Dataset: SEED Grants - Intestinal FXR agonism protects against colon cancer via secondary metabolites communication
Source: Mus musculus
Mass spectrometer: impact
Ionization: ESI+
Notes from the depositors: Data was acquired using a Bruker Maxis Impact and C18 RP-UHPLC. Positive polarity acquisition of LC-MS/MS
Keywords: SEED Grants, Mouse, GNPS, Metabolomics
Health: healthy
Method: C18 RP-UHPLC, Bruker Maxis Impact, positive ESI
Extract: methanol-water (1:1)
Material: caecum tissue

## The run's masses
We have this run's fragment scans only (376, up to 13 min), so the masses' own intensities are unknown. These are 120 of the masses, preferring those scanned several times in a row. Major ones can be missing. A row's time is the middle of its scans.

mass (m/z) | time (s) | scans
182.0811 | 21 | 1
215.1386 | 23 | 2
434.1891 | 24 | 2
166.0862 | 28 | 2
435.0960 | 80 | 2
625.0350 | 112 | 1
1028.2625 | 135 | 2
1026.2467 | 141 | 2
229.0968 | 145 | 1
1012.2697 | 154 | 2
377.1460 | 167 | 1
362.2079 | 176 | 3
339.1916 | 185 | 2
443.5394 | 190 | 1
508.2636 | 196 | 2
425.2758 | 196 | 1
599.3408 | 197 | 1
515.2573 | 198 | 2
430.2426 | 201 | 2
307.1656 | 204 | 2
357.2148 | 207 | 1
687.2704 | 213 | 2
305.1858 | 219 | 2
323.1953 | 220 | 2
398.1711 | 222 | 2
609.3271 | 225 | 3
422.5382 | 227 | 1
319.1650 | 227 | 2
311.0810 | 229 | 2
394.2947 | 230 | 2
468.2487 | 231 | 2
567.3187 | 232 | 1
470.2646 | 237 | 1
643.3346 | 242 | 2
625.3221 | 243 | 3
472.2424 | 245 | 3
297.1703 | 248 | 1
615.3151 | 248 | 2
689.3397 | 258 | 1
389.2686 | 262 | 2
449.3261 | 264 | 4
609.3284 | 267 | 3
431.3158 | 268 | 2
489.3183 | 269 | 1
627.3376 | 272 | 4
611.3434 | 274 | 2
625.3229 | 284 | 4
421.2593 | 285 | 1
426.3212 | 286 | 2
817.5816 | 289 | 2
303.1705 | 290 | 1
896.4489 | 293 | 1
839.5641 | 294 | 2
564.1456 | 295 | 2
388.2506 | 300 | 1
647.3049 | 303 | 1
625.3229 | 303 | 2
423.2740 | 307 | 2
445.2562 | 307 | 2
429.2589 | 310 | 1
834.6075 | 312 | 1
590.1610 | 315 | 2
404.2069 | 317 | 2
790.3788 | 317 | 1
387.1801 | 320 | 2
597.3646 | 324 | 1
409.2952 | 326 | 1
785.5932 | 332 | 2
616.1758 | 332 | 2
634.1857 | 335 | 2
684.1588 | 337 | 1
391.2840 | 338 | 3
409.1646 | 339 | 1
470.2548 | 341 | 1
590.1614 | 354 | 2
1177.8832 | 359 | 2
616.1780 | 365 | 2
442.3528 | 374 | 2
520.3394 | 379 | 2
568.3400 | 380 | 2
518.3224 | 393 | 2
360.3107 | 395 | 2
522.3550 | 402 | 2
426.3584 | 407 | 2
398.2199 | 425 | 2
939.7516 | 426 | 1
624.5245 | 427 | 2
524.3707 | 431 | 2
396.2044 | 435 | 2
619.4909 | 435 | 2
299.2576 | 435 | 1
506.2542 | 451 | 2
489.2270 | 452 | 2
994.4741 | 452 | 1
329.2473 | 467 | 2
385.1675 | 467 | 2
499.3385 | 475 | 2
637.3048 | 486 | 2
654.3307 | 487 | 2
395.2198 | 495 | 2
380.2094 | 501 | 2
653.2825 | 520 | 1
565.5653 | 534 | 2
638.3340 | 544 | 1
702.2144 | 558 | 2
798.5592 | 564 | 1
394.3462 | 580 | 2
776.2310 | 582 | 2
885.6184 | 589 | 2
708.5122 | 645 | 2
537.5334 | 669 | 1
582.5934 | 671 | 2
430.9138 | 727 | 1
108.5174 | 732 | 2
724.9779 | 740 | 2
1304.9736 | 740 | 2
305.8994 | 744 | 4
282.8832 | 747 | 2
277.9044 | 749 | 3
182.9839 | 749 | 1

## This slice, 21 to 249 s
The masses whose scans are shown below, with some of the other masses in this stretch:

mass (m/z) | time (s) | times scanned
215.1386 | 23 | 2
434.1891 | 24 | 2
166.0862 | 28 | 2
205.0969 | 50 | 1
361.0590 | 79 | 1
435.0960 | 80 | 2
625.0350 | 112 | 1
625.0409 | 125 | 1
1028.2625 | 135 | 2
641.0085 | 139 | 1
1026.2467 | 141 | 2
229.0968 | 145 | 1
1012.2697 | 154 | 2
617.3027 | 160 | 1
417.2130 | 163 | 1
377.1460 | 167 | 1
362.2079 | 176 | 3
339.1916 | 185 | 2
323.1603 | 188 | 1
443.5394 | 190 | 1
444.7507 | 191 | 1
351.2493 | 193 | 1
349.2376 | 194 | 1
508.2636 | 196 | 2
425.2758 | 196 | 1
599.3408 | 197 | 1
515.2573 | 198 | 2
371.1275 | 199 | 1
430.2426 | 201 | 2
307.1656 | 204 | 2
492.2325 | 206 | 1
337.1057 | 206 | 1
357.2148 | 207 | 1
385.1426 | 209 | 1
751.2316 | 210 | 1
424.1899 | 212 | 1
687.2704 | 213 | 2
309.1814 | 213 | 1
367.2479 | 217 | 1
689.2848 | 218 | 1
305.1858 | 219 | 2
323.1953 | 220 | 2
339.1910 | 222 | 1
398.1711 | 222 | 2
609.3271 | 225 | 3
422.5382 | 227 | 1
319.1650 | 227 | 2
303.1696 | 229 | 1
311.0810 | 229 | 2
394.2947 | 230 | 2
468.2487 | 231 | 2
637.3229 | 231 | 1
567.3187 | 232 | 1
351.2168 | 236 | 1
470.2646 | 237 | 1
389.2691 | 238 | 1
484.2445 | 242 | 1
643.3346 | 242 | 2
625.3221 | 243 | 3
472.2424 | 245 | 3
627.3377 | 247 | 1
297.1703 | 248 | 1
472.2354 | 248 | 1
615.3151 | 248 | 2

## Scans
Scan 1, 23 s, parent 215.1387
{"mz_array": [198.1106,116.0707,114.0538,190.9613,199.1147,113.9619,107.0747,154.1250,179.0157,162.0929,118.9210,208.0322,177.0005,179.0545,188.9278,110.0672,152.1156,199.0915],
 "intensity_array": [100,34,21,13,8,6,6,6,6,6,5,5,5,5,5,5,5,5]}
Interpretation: Ion formula C10H19N2O3+; adduct and structure open. A better scan would help confirm this.

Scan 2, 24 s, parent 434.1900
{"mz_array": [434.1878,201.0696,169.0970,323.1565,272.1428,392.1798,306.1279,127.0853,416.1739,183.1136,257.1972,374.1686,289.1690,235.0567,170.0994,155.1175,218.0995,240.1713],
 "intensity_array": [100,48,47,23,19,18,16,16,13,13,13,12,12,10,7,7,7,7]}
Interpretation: Likely formula C17H31N5O4S2 ([M+H]+, ion C17H32N5O4S2+). A better scan would help confirm this.
Fragment ions: 155.1175 = C8H15N2O+ | 169.0970 = C8H13N2O2+ | 218.0995 = C13H16NS+ | 257.1972 = C12H25N4O2+ | 272.1428 = C12H22N3O2S+ | 289.1690 = C12H25N4O2S+ | 323.1565 = C12H27N4O2S2+ | 434.1878 = precursor

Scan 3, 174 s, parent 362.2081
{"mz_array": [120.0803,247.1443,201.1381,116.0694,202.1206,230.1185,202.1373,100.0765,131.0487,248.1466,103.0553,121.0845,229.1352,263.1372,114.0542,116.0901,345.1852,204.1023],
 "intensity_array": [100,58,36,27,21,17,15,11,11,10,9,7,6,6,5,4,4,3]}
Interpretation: Likely formula C19H27N3O4 ([M+H]+, ion C19H28N3O4+). A better scan would help confirm this.
Fragment ions: 100.0765 = C5H10NO+ | 114.0542 = C5H8NO2+ | 120.0803 = C8H10N+ | 131.0487 = C9H7O+ | 201.1381 = C13H17N2+ | 247.1443 = C14H19N2O2+
Possible structures for C19H27N3O4 [M+H]+ (probability): 0.25 Val-Phe-Pro, CC(C)C(N)C(=O)NC(Cc1ccccc1)C(=O)N1CCCC1C(=O)O | 0.17 Phe-Val-Pro, CC(C)C(NC(=O)C(N)Cc1ccccc1)C(=O)N1CCCC1C(=O)O | 0.03 CCCC(N)C(=O)NC(Cc1ccccc1)C(=O)N1CCCC1C(=O)O (in silico) | 0.55 none of these

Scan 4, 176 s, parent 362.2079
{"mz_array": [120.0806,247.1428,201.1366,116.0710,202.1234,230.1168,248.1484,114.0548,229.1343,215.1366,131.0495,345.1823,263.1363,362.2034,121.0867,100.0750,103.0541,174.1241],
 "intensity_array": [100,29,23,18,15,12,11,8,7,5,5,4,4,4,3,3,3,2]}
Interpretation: Tentatively Val-Phe-Pro, CC(C)C(N)C(=O)NC(Cc1ccccc1)C(=O)N1CCCC1C(=O)O or a related isomer (C19H27N3O4, [M+H]+). Class: Carboxylic acids and derivatives.
Fragment ions: 114.0548 = C5H8NO2+ | 116.0710 = C5H10NO2+ | 120.0806 = C8H10N+ | 131.0495 = C9H7O+ | 230.1168 = C14H16NO2+ | 247.1428 = C14H19N2O2+ | 362.2034 = precursor
Possible structures for C19H27N3O4 [M+H]+ (probability): 0.07 Val-Phe-Pro, CC(C)C(N)C(=O)NC(Cc1ccccc1)C(=O)N1CCCC1C(=O)O | 0.05 Phe-Val-Pro, CC(C)C(NC(=O)C(N)Cc1ccccc1)C(=O)N1CCCC1C(=O)O | 0.88 none of these

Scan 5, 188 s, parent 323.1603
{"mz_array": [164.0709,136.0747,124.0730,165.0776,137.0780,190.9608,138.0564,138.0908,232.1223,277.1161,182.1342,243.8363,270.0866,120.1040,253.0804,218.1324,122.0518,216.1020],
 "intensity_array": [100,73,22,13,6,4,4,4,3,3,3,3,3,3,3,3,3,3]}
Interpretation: Ion formula C16H23N2O5+; adduct and structure open.
Fragment ions: 136.0747 = C8H10NO+ | 164.0709 = C9H10NO2+ | 165.0776 = C9H11NO2+•

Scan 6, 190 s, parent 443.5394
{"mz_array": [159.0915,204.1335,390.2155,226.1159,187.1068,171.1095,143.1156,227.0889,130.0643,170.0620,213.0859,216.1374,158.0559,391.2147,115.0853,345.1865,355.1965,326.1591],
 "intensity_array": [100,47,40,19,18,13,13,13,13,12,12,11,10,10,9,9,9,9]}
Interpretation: Small ions: 159.0915 C10H11N2+, 130.0643 C9H8N+.

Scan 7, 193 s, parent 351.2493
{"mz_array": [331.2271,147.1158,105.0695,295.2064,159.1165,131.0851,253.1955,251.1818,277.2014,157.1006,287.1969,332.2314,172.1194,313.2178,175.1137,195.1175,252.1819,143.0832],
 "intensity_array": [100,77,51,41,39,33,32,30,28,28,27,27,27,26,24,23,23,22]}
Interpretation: Small ions: 131.0851 C10H11+, 105.0695 C8H9+.

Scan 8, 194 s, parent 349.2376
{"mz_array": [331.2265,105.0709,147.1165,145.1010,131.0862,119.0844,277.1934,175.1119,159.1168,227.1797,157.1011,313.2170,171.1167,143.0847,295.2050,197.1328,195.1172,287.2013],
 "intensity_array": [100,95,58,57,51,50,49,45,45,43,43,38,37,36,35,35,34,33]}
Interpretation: Likely formula C21H32O4 ([M+H]+, ion C21H33O4+). Class: Steroids and steroid derivatives.
Fragment ions: 119.0844 = C9H11+ | 131.0862 = C10H11+ | 143.0847 = C11H11+ | 145.1010 = C11H13+ | 147.1165 = C11H15+ | 157.1011 = C12H13+ | 159.1168 = C12H15+ | 171.1167 = C13H15+ | 175.1119 = C12H15O+ | 227.1797 = C17H23+ | 277.1934 = C21H25+ | 295.2050 = C21H27O+ (3 H2O lost) | 331.2265 = C21H31O3+ (H2O lost)

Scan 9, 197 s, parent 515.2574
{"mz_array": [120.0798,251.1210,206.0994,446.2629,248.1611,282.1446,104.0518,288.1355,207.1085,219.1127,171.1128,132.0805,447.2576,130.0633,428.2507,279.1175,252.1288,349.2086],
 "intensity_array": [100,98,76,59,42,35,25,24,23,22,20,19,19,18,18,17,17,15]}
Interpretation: Small ions: 171.1128 C8H15N2O2+, 132.0805 C9H10N+.

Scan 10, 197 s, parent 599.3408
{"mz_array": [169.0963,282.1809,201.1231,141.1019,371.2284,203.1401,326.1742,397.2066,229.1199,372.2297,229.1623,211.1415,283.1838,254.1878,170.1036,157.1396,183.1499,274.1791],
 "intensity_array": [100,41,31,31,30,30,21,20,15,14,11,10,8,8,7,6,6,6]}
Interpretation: Likely formula C27H46N6O9 ([M+H]+, ion C27H47N6O9+). Class: Polypeptides.
Fragment ions: 141.1019 = C7H13N2O+ | 169.0963 = C8H13N2O2+ | 170.1036 = C6H12N5O+ | 201.1231 = C9H17N2O3+ | 211.1415 = C9H17N5O+• | 229.1199 = C11H13N6+ | 274.1791 = C17H24NO2+ | 282.1809 = C14H24N3O3+ | 326.1742 = C20H24NO3+ | 371.2284 = C17H31N4O5+ | 397.2066 = C18H29N4O6+

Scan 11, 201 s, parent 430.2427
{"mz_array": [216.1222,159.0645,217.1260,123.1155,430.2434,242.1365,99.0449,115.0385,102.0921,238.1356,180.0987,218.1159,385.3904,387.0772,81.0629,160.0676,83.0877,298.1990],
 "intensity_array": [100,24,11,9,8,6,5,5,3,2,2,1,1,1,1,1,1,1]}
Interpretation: [M+H]+ of C21H35NO8; best candidate, uncertain: COC(=O)CCC(=O)OCCN1C(C)(C)CC(OC(=O)CCC(=O)OC)CC1(C)C. Class: Carboxylic acids and derivatives. A better scan would help confirm this.
Fragment ions: 115.0385 = C5H7O3+ | 159.0645 = C7H11O4+ | 216.1222 = C10H18NO4+ | 430.2434 = precursor
Possible structures for C21H35NO8 [M+H]+ (probability): 0.63 COC(=O)CCC(=O)OCCN1C(C)(C)CC(OC(=O)CCC(=O)OC)CC1(C)C | 0.37 none of these

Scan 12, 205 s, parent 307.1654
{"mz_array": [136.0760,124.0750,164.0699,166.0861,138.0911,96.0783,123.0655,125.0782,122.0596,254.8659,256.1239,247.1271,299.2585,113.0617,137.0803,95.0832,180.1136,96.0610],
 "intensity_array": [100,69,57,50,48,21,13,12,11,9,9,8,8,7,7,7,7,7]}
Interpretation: Ion formula probably C16H23N2O4+. A better scan would help confirm this.
Fragment ions: 122.0596 = C7H8NO+ | 123.0655 = C4H11O4+ | 124.0750 = C7H10NO+ | 136.0760 = C8H10NO+ | 138.0911 = C8H12NO+ | 164.0699 = C9H10NO2+ | 166.0861 = C9H12NO2+

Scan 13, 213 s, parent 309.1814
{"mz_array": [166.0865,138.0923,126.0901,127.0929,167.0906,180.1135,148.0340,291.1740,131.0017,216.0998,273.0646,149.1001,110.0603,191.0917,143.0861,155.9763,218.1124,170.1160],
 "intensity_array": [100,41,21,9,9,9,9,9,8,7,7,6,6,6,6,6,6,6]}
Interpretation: Ion formula probably C16H25N2O4+. A better scan would help confirm this.
Fragment ions: 110.0603 = C6H8NO+ | 143.0861 = C11H11+ | 166.0865 = C9H12NO2+

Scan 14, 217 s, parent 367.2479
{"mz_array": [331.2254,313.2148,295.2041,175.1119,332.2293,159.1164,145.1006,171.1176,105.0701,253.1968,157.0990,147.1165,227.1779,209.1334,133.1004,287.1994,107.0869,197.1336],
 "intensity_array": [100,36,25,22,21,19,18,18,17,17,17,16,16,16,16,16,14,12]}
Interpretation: Likely formula C21H34O5 ([M+H]+, ion C21H35O5+).
Fragment ions: 105.0701 = C8H9+ | 133.1004 = C10H13+ | 145.1006 = C11H13+ | 147.1165 = C11H15+ | 159.1164 = C12H15+ | 175.1119 = C12H15O+ | 287.1994 = C19H27O2+ | 295.2041 = C21H27O+ | 313.2148 = C21H29O2+ (3 H2O lost) | 331.2254 = C21H31O3+ (2 H2O lost)
Possible structures for C21H34O5 [M+H]+ (probability): 0.36 Cortolone, CC12CCC(O)CC1CCC1C2C(=O)CC2(C)C1CCC2(O)C(O)CO | 0.03 CC12CC(=O)C3C(CCC4C(O)C(O)CCC43C)C1CCC2C(O)CO (in silico) | 0.61 none of these

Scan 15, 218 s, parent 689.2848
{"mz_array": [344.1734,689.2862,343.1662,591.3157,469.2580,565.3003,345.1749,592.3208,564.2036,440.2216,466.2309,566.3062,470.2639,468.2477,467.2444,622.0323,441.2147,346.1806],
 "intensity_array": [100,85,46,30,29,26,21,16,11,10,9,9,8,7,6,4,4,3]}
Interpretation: Candidate ion formulas, none certain: C33H45N4O10S+, score 0.09.

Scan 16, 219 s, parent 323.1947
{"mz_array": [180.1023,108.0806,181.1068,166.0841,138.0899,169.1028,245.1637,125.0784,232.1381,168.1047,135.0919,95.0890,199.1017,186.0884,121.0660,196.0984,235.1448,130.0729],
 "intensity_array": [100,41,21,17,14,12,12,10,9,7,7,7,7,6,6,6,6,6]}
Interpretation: Likely formula C17H26N2O4 ([M+H]+, ion C17H27N2O4+). A better scan would help confirm this.
Fragment ions: 108.0806 = C7H10N+ | 135.0919 = C8H11N2+ | 180.1023 = C10H14NO2+ | 245.1637 = C15H21N2O+ (C2H6O3 lost)

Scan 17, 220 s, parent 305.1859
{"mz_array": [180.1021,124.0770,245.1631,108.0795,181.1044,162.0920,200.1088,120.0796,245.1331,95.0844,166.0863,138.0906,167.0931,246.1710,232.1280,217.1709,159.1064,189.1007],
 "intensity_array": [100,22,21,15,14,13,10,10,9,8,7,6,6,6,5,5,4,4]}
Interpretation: Comes out with scan 16, and together they fit one molecule, C17H26N2O4, as [M+H]+ there and [M+H-H2O]+ here. So this ion is probably C17H25N2O3+.
Fragment ions: 95.0844 = C7H11+ | 120.0796 = C8H10N+ | 138.0906 = C8H12NO+ | 162.0920 = C10H12NO+ | 166.0863 = C9H12NO2+ | 180.1021 = C10H14NO2+

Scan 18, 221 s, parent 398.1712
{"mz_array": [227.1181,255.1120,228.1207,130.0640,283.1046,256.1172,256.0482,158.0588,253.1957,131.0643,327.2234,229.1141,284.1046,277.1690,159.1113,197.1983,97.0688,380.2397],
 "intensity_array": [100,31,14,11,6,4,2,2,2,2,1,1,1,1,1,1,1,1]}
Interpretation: Likely formula C21H23N3O5 ([M+H]+, ion C21H24N3O5+).
Fragment ions: 130.0640 = C9H8N+ | 227.1181 = C14H15N2O+ | 255.1120 = C15H15N2O2+
Possible structures for C21H23N3O5 [M+H]+ (probability): 0.21 O=C(Cc1c[nH]c2ccccc12)C(=O)N1CCCC1C(=O)N1CCCC1C(=O)O (in silico) | 0.79 none of these

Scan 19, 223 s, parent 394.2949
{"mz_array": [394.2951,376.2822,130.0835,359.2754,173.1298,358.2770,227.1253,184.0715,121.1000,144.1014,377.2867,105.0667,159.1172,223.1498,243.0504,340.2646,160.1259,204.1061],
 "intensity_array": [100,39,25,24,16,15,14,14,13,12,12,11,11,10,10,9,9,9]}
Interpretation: Small ions: 144.1014 C7H14NO2+.

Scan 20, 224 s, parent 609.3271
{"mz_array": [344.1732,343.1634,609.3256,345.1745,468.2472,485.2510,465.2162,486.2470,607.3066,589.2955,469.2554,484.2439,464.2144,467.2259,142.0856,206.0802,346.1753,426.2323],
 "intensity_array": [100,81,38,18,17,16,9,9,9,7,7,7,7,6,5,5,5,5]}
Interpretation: Likely formula C33H44N4O7 ([M+H]+, ion C33H45N4O7+). Class: Tetrapyrroles and derivatives. A better scan would help confirm this.
Fragment ions: 142.0856 = C7H12NO2+ | 206.0802 = C11H12NO3+ | 343.1634 = C19H23N2O4+ | 344.1732 = C19H24N2O4+• | 465.2162 = C30H29N2O3+ | 468.2472 = C26H34N3O5+ | 484.2439 = C26H34N3O6+ | 486.2470 = C27H36NO7+ | 609.3256 = precursor

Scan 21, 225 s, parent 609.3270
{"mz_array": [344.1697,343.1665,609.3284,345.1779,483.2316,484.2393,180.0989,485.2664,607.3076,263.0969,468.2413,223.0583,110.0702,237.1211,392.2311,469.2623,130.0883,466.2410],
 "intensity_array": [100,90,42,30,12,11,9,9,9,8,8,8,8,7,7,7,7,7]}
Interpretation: Likely formula C33H44N4O7 ([M+H]+, ion C33H45N4O7+). Class: Tetrapyrroles and derivatives. A better scan would help confirm this.
Fragment ions: 110.0702 = C5H8N3+ | 343.1665 = C22H21N3O+• | 344.1697 = C16H26NO7+ | 345.1779 = C16H27NO7+• | 392.2311 = C24H30N3O2+ | 609.3284 = precursor

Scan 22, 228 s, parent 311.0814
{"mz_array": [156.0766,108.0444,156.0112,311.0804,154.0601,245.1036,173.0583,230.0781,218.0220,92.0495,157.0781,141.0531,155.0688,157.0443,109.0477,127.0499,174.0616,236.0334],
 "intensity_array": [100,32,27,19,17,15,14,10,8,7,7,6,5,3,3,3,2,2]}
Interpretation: [M+H]+ of C12H14N4O4S, probably Sulfadimethoxine, COc1cc(NS(=O)(=O)c2ccc(N)cc2)nc(OC)n1. Class: Benzene and substituted derivatives.
Fragment ions: 92.0495 = C6H6N+ from *c1ccc(N)cc1 | 108.0444 = C6H6NO+ | 154.0601 = C6H8N3O2+ from *Nc1cc(OC)nc(OC)n1 | 156.0112 = C6H6NO2S+ from *S(=O)(=O)c1ccc(N)cc1 | 156.0766 = C6H10N3O2+ from *Nc1cc(OC)nc(OC)n1 | 173.0583 = C9H7N3O+• | 218.0220 = C6H8N3O4S+ from *S(=O)(=O)Nc1cc(OC)nc(OC)n1 | 245.1036 = C12H13N4O2+ (H2O2S lost) | 311.0804 = precursor
Possible structures for C12H14N4O4S [M+H]+ (probability): 0.78 Sulfadimethoxine, COc1cc(NS(=O)(=O)c2ccc(N)cc2)nc(OC)n1 | 0.09 sulphamoprine, COc1cc(OC)nc(NS(=O)(=O)c2ccc(N)cc2)n1 | 0.05 Sulfadoxine, COc1ncnc(NS(=O)(=O)c2ccc(N)cc2)c1OC | 0.08 none of these

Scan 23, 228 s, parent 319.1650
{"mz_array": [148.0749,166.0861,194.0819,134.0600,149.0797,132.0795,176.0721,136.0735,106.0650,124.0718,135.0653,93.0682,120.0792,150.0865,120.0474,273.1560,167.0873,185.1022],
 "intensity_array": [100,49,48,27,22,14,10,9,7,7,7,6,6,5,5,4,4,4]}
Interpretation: Likely formula C17H22N2O4 ([M+H]+, ion C17H23N2O4+). A better scan would help confirm this.
Fragment ions: 106.0650 = C7H8N+ | 134.0600 = C8H8NO+ | 148.0749 = C9H10NO+ | 166.0861 = C9H12NO2+

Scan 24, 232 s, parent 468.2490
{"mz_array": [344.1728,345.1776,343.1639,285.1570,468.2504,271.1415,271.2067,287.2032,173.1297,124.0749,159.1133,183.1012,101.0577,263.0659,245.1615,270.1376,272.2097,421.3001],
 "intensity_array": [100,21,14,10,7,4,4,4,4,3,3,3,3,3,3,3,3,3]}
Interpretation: Ion formula probably C26H34N3O5+. Possibly formed in the source.
Fragment ions: 343.1639 = C19H23N2O4+ | 344.1728 = C19H24N2O4+• | 468.2504 = precursor

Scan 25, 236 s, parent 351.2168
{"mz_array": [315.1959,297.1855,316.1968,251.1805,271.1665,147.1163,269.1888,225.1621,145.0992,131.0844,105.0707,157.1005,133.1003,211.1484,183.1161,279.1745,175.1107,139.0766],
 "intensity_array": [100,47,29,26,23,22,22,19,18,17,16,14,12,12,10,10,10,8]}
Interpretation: Likely formula C20H30O5 ([M+H]+, ion C20H31O5+). A better scan would help confirm this.
Fragment ions: 131.0844 = C10H11+ | 133.1003 = C10H13+ | 147.1163 = C11H15+ | 157.1005 = C12H13+ | 175.1107 = C12H15O+ | 183.1161 = C14H15+ | 269.1888 = C19H25O+ | 279.1745 = C20H23O+ | 297.1855 = C20H25O2+ (3 H2O lost) | 315.1959 = C20H27O3+ (2 H2O lost)

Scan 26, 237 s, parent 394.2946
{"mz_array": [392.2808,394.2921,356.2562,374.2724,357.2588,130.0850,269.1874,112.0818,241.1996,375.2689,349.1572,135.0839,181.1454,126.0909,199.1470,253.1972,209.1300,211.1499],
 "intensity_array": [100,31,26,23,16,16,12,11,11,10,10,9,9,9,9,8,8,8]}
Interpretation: Ion formula probably C23H40NO4+.

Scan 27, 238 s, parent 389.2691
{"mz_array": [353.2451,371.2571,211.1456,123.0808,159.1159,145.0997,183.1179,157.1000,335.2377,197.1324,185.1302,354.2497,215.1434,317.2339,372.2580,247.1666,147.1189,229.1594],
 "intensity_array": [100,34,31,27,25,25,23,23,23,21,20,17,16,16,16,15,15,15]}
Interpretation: Ion formula C24H37O4+; adduct and structure open.

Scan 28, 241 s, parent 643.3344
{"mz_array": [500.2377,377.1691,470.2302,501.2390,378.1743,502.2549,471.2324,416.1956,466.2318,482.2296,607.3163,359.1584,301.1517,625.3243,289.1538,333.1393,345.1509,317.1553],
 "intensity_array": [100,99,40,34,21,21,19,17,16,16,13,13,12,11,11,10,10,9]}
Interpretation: Level 4: C31H43FN8O6 | [M+H]+.
Fragment ions: 289.1538 = C16H21N2O3+ | 466.2318 = C26H32N3O5+ | 500.2377 = C24H32N6O6+• | 502.2549 = C24H33FN7O4+ | 607.3163 = C31H40FN8O4+ (2 H2O lost) | 625.3243 = C31H42FN8O5+ (H2O lost)

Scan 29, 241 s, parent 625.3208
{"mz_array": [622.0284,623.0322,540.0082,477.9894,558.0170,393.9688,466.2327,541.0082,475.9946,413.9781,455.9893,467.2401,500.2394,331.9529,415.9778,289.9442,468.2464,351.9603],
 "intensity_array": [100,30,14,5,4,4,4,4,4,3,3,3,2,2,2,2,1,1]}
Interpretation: Ion formula probably C31H46N4NaO8+. Another ion of the same compound would help confirm this. Some main peaks are unassigned, so the spectrum may be mixed.

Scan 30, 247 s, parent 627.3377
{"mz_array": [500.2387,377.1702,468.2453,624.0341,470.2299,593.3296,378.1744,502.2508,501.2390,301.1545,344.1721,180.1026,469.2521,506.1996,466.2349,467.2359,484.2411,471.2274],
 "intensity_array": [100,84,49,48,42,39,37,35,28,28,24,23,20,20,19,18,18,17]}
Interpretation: Ion formula probably C33H47N4O8+. The call may need more than this one scan.
Fragment ions: 180.1026 = C10H14NO2+ | 301.1545 = C17H21N2O3+ | 344.1721 = C19H24N2O4+• | 377.1702 = C19H25N2O6+ | 468.2453 = C23H36N2O8+• | 469.2521 = C23H37N2O8+ | 500.2387 = C26H34N3O7+ | 501.2390 = C30H33N2O5+

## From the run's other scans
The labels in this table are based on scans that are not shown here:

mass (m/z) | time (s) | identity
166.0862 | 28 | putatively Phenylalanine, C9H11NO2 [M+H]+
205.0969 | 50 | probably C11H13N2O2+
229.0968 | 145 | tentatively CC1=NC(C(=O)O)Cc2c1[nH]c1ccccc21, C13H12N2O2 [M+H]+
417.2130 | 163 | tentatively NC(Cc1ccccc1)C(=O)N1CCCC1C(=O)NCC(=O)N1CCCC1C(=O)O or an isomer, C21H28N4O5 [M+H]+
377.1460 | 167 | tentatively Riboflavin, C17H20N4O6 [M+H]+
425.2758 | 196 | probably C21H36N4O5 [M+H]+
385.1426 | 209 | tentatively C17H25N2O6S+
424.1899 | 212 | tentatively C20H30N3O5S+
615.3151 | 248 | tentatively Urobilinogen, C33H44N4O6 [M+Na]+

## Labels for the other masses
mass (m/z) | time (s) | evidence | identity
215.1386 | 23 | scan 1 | probably C10H19N2O3+
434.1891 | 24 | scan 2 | probably C17H31N5O4S2 [M+H]+
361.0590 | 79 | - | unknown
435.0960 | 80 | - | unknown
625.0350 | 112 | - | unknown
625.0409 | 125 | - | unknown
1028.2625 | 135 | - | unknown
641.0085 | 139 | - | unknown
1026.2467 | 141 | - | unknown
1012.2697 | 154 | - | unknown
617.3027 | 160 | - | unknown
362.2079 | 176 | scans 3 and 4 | tentatively Val-Phe-Pro or an isomer, C19H27N3O4 [M+H]+
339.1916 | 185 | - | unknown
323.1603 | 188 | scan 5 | C16H23N2O5+
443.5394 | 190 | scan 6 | unknown
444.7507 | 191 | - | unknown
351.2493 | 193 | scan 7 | unknown
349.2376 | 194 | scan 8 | probably C21H32O4 [M+H]+
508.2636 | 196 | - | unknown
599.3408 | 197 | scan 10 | probably C27H46N6O9 [M+H]+
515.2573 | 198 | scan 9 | unknown
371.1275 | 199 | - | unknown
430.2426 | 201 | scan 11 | tentatively COC(=O)CCC(=O)OCCN1C(C)(C)CC(OC(=O)CCC(=O)OC)CC1(C)C, C21H35NO8 [M+H]+, usually a lab contaminant
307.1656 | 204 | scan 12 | tentatively C16H23N2O4+
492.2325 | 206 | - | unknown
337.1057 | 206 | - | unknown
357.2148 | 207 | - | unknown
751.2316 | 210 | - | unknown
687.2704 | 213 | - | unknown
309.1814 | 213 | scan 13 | tentatively C16H25N2O4+
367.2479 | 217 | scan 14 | probably C21H34O5 [M+H]+
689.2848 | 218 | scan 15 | unknown
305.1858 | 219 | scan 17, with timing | probably [M+H-H2O]+ of the molecule that gives 323.1953 (C17H26N2O4)
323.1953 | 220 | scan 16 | probably C17H26N2O4 [M+H]+
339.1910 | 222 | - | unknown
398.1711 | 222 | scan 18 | probably C21H23N3O5 [M+H]+
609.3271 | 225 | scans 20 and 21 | probably C33H44N4O7 [M+H]+
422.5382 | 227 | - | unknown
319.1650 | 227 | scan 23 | probably C17H22N2O4 [M+H]+
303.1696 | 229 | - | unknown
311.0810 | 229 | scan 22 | likely Sulfadimethoxine, C12H14N4O4S [M+H]+, often an added standard
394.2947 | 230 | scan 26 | tentatively C23H40NO4+
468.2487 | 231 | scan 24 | tentatively C26H34N3O5+
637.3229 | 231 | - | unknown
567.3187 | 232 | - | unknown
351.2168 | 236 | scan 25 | probably C20H30O5 [M+H]+
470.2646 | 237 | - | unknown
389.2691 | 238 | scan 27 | probably C24H37O4+
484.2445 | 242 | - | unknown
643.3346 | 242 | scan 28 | probably C31H43FN8O6 [M+H]+
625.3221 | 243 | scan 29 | tentatively C31H46N4NaO8+ (the spectrum may be mixed)
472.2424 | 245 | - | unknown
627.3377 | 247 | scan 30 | tentatively C33H47N4O8+
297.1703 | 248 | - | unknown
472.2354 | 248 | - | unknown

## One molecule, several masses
- At 220 s, 2 masses probably come from one molecule, C17H26N2O4: 323.1953 [M+H]+ and 305.1858 [M+H-H2O]+.